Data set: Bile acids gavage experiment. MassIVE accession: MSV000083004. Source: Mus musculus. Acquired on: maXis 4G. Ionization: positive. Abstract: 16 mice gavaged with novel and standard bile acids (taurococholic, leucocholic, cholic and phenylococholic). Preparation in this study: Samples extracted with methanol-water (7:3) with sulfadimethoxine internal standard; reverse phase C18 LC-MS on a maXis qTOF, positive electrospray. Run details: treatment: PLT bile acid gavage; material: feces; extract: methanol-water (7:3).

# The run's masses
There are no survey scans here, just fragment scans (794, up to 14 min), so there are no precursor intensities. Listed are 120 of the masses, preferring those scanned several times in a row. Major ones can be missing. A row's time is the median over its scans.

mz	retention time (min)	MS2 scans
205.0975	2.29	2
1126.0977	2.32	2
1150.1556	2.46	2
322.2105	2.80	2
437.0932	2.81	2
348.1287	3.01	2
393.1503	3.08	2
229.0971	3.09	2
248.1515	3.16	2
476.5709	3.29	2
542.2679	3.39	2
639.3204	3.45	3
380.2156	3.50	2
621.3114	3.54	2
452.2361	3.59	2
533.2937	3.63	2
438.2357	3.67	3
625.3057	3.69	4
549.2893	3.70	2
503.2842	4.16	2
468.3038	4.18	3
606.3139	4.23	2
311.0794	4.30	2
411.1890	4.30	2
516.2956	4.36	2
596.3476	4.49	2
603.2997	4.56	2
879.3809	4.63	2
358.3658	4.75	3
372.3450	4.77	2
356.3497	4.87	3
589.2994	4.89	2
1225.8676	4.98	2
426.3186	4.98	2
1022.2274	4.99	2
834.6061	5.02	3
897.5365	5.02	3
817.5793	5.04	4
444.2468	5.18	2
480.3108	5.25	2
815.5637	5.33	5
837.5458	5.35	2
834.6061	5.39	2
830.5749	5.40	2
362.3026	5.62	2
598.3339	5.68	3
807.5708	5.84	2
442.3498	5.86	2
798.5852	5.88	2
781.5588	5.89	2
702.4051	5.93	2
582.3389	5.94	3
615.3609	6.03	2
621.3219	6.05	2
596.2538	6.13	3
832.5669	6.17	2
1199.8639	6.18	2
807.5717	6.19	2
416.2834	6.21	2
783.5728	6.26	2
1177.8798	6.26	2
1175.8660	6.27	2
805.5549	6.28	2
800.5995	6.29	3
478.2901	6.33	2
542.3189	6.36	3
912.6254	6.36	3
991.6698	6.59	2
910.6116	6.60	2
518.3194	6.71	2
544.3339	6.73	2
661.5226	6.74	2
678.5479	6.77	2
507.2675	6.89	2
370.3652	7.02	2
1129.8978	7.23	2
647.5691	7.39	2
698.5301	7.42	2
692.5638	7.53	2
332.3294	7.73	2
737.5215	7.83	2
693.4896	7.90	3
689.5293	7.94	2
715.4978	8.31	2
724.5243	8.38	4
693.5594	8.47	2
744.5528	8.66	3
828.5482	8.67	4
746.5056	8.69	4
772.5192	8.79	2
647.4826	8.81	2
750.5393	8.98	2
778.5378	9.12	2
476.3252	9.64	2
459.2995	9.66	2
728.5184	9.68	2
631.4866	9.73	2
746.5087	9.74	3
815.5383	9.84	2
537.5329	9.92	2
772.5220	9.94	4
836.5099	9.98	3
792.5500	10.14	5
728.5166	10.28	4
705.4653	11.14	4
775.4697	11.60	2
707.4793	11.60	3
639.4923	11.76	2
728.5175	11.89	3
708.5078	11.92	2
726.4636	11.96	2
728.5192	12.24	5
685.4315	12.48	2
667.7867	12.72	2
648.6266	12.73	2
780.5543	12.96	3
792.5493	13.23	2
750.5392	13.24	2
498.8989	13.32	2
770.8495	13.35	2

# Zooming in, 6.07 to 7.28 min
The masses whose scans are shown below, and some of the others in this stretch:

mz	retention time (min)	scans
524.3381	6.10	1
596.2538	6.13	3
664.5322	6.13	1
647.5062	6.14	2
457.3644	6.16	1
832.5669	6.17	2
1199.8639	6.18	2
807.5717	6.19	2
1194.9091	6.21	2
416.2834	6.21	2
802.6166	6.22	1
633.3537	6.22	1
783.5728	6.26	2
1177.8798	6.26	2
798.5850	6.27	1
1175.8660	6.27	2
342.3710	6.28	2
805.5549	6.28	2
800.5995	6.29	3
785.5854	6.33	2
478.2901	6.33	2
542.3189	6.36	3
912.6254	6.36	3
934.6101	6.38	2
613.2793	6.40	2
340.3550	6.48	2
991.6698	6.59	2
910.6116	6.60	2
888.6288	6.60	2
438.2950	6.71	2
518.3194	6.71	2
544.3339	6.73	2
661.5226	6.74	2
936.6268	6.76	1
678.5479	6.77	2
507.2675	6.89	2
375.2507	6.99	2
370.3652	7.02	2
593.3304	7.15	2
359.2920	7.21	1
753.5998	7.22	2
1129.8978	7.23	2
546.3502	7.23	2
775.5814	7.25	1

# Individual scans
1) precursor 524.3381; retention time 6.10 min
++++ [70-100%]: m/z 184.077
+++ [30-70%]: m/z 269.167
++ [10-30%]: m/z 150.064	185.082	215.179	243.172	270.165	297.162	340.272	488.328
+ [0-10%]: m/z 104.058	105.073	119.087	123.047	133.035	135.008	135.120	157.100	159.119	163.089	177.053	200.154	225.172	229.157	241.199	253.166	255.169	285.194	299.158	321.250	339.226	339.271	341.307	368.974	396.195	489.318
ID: Fragments with one fitting formula: 119.087 C9H11+.

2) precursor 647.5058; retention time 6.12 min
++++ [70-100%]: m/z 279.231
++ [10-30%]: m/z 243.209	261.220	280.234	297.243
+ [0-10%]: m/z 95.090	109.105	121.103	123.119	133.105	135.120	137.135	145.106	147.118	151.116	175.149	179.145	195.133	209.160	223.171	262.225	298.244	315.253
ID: Best ion formula, uncertain: C36H71O9+.
Annotated peaks:
147.118: C11H15+
175.149: C13H19+
261.220: C18H29O+
279.231: C18H31O2+
297.243: C18H33O3+
315.253: C18H35O4+

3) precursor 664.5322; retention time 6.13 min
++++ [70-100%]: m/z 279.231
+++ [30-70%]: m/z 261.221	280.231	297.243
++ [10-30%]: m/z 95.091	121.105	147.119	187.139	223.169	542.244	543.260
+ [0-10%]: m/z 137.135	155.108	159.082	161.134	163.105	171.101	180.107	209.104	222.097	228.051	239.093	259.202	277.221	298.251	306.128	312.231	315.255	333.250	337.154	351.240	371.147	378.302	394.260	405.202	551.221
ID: Best ion formula, uncertain: C36H74NO9+. This ion alone may not settle the call.
Annotated peaks:
155.108: C9H15O2+
161.134: C12H17+
171.101: C9H15O3+
209.104: C8H17O6+
222.097: C8H16NO6+
223.169: C14H23O2+
239.093: C12H15O5+
261.221: C18H29O+
279.231: C18H31O2+
297.243: C18H33O3+
312.231: C21H30NO+
315.255: C18H35O4+
351.240: C17H35O7+

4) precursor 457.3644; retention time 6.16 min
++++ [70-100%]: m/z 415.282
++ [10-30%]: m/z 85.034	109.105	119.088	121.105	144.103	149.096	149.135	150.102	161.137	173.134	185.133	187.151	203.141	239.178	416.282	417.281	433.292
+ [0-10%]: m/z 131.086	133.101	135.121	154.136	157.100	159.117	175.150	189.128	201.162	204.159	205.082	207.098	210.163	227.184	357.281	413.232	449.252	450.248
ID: Best ion formula, uncertain: C30H49O3+. Some main peaks are unassigned, so the spectrum may be mixed.

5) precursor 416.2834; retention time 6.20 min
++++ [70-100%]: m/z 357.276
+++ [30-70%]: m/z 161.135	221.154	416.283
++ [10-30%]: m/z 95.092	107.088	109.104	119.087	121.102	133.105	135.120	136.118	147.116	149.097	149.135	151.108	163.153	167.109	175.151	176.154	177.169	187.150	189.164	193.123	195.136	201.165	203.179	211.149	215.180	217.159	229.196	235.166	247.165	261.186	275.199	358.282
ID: [M+Na]+ of C24H40O4; probably ChenoDeoxyCholic acid, CC(CCC(=O)O)C1CCC2C3C(O)CC4CC(O)CCC4(C)C3CCC12C or a near isomer. Likely class: Steroids and steroid derivatives. The selected precursor is its M+1 isotope peak.

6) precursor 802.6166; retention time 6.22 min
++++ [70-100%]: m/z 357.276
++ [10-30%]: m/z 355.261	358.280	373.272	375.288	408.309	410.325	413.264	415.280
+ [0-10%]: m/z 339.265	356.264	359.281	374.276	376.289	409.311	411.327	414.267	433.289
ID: The ion is C48H84NO8+. This ion alone may not settle the call.

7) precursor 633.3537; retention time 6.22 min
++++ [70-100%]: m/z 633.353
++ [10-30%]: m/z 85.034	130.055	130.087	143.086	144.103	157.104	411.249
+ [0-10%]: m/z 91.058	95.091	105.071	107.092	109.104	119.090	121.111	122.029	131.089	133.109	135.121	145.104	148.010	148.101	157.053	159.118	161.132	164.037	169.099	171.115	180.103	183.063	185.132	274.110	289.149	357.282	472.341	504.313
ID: Neutral losses: C5H7NO3 to 504.313. Fragments with one fitting formula: 161.132 C12H17+, 159.118 C12H15+, 144.103 C7H14NO2+, 143.086 C11H11+, 105.071 C8H9+.

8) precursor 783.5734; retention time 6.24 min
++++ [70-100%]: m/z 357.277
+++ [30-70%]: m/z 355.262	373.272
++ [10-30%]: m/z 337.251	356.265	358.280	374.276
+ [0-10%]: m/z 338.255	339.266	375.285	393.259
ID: [M+H]+ of C48H78O8; a weak lead is CC(CCC(=O)O)C1CCC2C3C(O)CC4CC(OC(=O)CCC(C)C5CCC6C7C(O)CC8CC(O)CCC8(C)C7CC(O)C56C)CCC4(C)C3CCC12C or something close to it.
Annotated peaks:
337.251: C24H33O+
339.266: C24H35O+
355.262: C24H35O2+
357.277: C24H37O2+
373.272: C24H37O3+
Candidates for C48H78O8 [M+H]+, with the chance of each:
38% CC(CCC(=O)O)C1CCC2C3C(O)CC4CC(OC(=O)CCC(C)C5CCC6C7C(O)CC8CC(O)CCC8(C)C7CC(O)C56C)CCC4(C)C3CCC12C
10% CC(CCC(=O)OC1CCC2(C)C(C1)CC(O)C1C2CC(O)C2(C)C(C(C)CCC(=O)O)CCC12)C1CCC2C3CCC4CC(O)CCC4(C)C3CC(O)C12C
7% CC(CCC(=O)OC1CCC2(C)C(C1)CC(O)C1C2CC(O)C2(C)C(C(C)CCC(=O)O)CCC12)C1CCC2C3C(O)CC4CC(O)CCC4(C)C3CCC12C
45% not listed

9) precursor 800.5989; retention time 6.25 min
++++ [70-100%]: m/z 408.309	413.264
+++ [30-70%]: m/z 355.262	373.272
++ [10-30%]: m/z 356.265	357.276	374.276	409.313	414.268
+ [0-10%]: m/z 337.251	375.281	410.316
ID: Comes out with scan 8, and together they fit one molecule, C48H78O8, as [M+H]+ there and [M+NH4]+ here. That would make the ion C48H82NO8+.
Annotated peaks:
337.251: C24H33O+
355.262: C24H35O2+
373.272: C24H37O3+
Candidates for C48H78O8 [M+NH4]+, with the chance of each:
31% CC(CCC(=O)O)C1CCC2C3C(O)CC4CC(OC(=O)CCC(C)C5CCC6C7C(O)CC8CC(O)CCC8(C)C7CC(O)C56C)CCC4(C)C3CCC12C
11% CC(CCC(=O)OC1CCC2(C)C(C1)CC(O)C1C2CC(O)C2(C)C(C(C)CCC(=O)O)CCC12)C1CCC2C3C(O)CC4CC(O)CCC4(C)C3CCC12C
8% CC(CCC(=O)OC1CCC2(C)C(C1)CC(O)C1C2CC(O)C2(C)C(C(C)CCC(=O)O)CCC12)C1CCC2C3CCC4CC(O)CCC4(C)C3CC(O)C12C
50% not listed

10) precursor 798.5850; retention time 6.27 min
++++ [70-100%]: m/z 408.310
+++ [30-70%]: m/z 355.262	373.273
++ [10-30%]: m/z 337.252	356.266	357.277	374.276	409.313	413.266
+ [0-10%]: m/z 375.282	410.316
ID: Best ion formula, uncertain: C48H80NO8+. This ion alone may not settle the call.
Annotated peaks:
337.252: C24H33O+
355.262: C24H35O2+
357.277: C24H37O2+
373.273: C24H37O3+
408.310: C24H42NO4+

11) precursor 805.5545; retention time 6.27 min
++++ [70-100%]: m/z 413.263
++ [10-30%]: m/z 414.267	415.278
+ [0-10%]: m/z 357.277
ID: Elutes with scan 8, and together they fit one molecule, C48H78O8, as [M+H]+ there and [M+Na]+ here. [M+Na]+ of C48H78O8; a weak lead is CC(CCC(=O)O)C1CCC2C3C(O)CC4CC(OC(=O)CCC(C)C5CCC6C7C(O)CC8CC(O)CCC8(C)C7CC(O)C56C)CCC4(C)C3CCC12C or something close to it. This ion alone may not settle the call.
Annotated peaks:
413.263: C24H38NaO4+

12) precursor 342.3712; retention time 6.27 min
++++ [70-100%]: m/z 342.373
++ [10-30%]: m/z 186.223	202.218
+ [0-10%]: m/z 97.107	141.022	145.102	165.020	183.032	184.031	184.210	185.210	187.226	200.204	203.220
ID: Best ion formula, uncertain: C22H48NO+. This scan alone may not settle the call.
Annotated peaks:
186.223: C12H28N+
202.218: C12H28NO+
342.373: C22H48NO+ (precursor)

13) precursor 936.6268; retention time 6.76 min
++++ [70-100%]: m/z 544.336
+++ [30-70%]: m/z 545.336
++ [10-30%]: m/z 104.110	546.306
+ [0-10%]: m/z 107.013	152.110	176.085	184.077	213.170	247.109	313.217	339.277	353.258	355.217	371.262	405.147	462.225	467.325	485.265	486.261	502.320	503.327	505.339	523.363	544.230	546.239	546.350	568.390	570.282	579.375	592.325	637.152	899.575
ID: Best ion formula, uncertain: C52H91NO11P+.
Annotated peaks:
184.077: C12H10NO+
247.109: C11H20O4P+
523.363: C30H51O7+
544.230: C25H39NO10P+
570.282: C28H45NO9P+
592.325: C28H51NO10P+

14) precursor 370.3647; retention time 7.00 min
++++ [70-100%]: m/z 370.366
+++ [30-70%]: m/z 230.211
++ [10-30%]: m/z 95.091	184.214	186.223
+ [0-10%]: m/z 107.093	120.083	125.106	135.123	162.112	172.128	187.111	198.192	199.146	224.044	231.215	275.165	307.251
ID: Best ion formula, uncertain: C23H48NO2+.

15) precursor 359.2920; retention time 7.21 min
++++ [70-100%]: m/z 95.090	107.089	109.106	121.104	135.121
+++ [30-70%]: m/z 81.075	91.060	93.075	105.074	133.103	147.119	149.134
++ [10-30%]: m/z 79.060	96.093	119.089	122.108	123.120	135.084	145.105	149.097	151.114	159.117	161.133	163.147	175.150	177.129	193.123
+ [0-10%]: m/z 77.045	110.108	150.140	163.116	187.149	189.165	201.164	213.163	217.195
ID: Likely formula C24H38O2 ([M+H]+, ion C24H39O2+). Some main peaks are unassigned, so the spectrum may be mixed.

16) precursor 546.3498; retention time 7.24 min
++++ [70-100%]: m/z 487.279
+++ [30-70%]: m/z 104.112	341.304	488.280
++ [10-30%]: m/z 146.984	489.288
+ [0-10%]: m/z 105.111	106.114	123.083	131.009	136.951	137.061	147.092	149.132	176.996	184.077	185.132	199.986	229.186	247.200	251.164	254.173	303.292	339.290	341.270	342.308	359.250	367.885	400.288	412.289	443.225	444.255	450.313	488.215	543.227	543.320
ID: A weak lead: LPC 18:0, C26H54NO7P, [M+Na]+.
Annotated peaks:
137.061: C8H9O2+
146.984: C4H4O4P+
184.077: C12H10NO+
185.132: C14H17+
341.270: C20H37O4+
341.304: C21H41O3+
487.279: C23H45NaO7P+ loss of C3H9N

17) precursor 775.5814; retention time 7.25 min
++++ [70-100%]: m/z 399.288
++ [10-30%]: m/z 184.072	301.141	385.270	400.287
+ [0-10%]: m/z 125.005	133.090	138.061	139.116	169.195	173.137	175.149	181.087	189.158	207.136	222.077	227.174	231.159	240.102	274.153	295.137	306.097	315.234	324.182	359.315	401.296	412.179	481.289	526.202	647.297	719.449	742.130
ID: Best ion formula, uncertain: C48H80NaO6+.
Annotated peaks:
169.195: C12H25+
175.149: C13H19+
181.087: C10H13O3+
207.136: C11H20NaO2+
231.159: C12H23O4+
301.141: C16H22NaO4+
315.234: C21H31O2+
359.315: C21H43O4+
385.270: C23H38NaO3+

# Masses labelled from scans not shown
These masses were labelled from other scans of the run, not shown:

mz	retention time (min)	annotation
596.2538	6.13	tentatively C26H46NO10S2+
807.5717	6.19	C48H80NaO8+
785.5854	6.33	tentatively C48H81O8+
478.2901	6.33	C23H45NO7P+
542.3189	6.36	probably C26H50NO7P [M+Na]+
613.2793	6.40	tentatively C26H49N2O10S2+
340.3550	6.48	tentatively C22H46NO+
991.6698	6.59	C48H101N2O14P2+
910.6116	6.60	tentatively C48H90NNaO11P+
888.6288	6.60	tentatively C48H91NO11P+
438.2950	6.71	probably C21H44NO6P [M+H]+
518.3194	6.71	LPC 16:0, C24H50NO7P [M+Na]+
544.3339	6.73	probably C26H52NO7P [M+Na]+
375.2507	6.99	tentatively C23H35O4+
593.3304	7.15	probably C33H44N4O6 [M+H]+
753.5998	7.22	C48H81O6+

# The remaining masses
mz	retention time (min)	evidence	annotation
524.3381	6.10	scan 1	unlabelled
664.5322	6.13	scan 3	tentatively C36H74NO9+
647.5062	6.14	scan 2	tentatively C36H71O9+
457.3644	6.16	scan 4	tentatively C30H49O3+ (the spectrum may be mixed)
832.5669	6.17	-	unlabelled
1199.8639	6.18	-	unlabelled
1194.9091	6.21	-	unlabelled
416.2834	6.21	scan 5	perhaps an isotope peak of C24H40NaO4+
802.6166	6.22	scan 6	probably C48H84NO8+
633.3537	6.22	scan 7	unlabelled
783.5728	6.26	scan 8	tentatively CC(CCC(=O)O)C1CCC2C3C(O)CC4CC(OC(=O)CCC(C)C5CCC6C7C(O)CC8CC(O)CCC8(C)C7CC(O)C56C)CCC4(C)C3CCC12C or an isomer, C48H78O8 [M+H]+
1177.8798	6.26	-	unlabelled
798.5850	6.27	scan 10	tentatively C48H80NO8+
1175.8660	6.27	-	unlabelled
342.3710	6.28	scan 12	tentatively C22H48NO+
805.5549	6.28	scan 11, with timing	probably [M+Na]+ of the molecule that gives 783.5728 (C48H78O8)
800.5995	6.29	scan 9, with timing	probably [M+NH4]+ of the molecule that gives 783.5728 (C48H78O8)
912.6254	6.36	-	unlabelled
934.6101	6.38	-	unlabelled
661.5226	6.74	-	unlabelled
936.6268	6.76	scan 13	tentatively C52H91NO11P+
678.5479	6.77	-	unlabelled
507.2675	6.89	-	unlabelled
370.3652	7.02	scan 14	tentatively C23H48NO2+
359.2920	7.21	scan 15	probably C24H38O2 [M+H]+ (the spectrum may be mixed)
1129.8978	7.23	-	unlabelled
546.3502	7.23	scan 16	tentatively LPC 18:0, C26H54NO7P [M+Na]+
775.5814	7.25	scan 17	tentatively C48H80NaO6+

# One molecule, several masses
- At 6.26 min, 3 masses probably come from one molecule, tentatively CC(CCC(=O)O)C1CCC2C3C(O)CC4CC(OC(=O)CCC(C)C5CCC6C7C(O)CC8CC(O)CCC8(C)C7CC(O)C56C)CCC4(C)C3CCC12C or an isomer (C48H78O8): 783.5728 [M+H]+, 805.5549 [M+Na]+ and 800.5995 [M+NH4]+.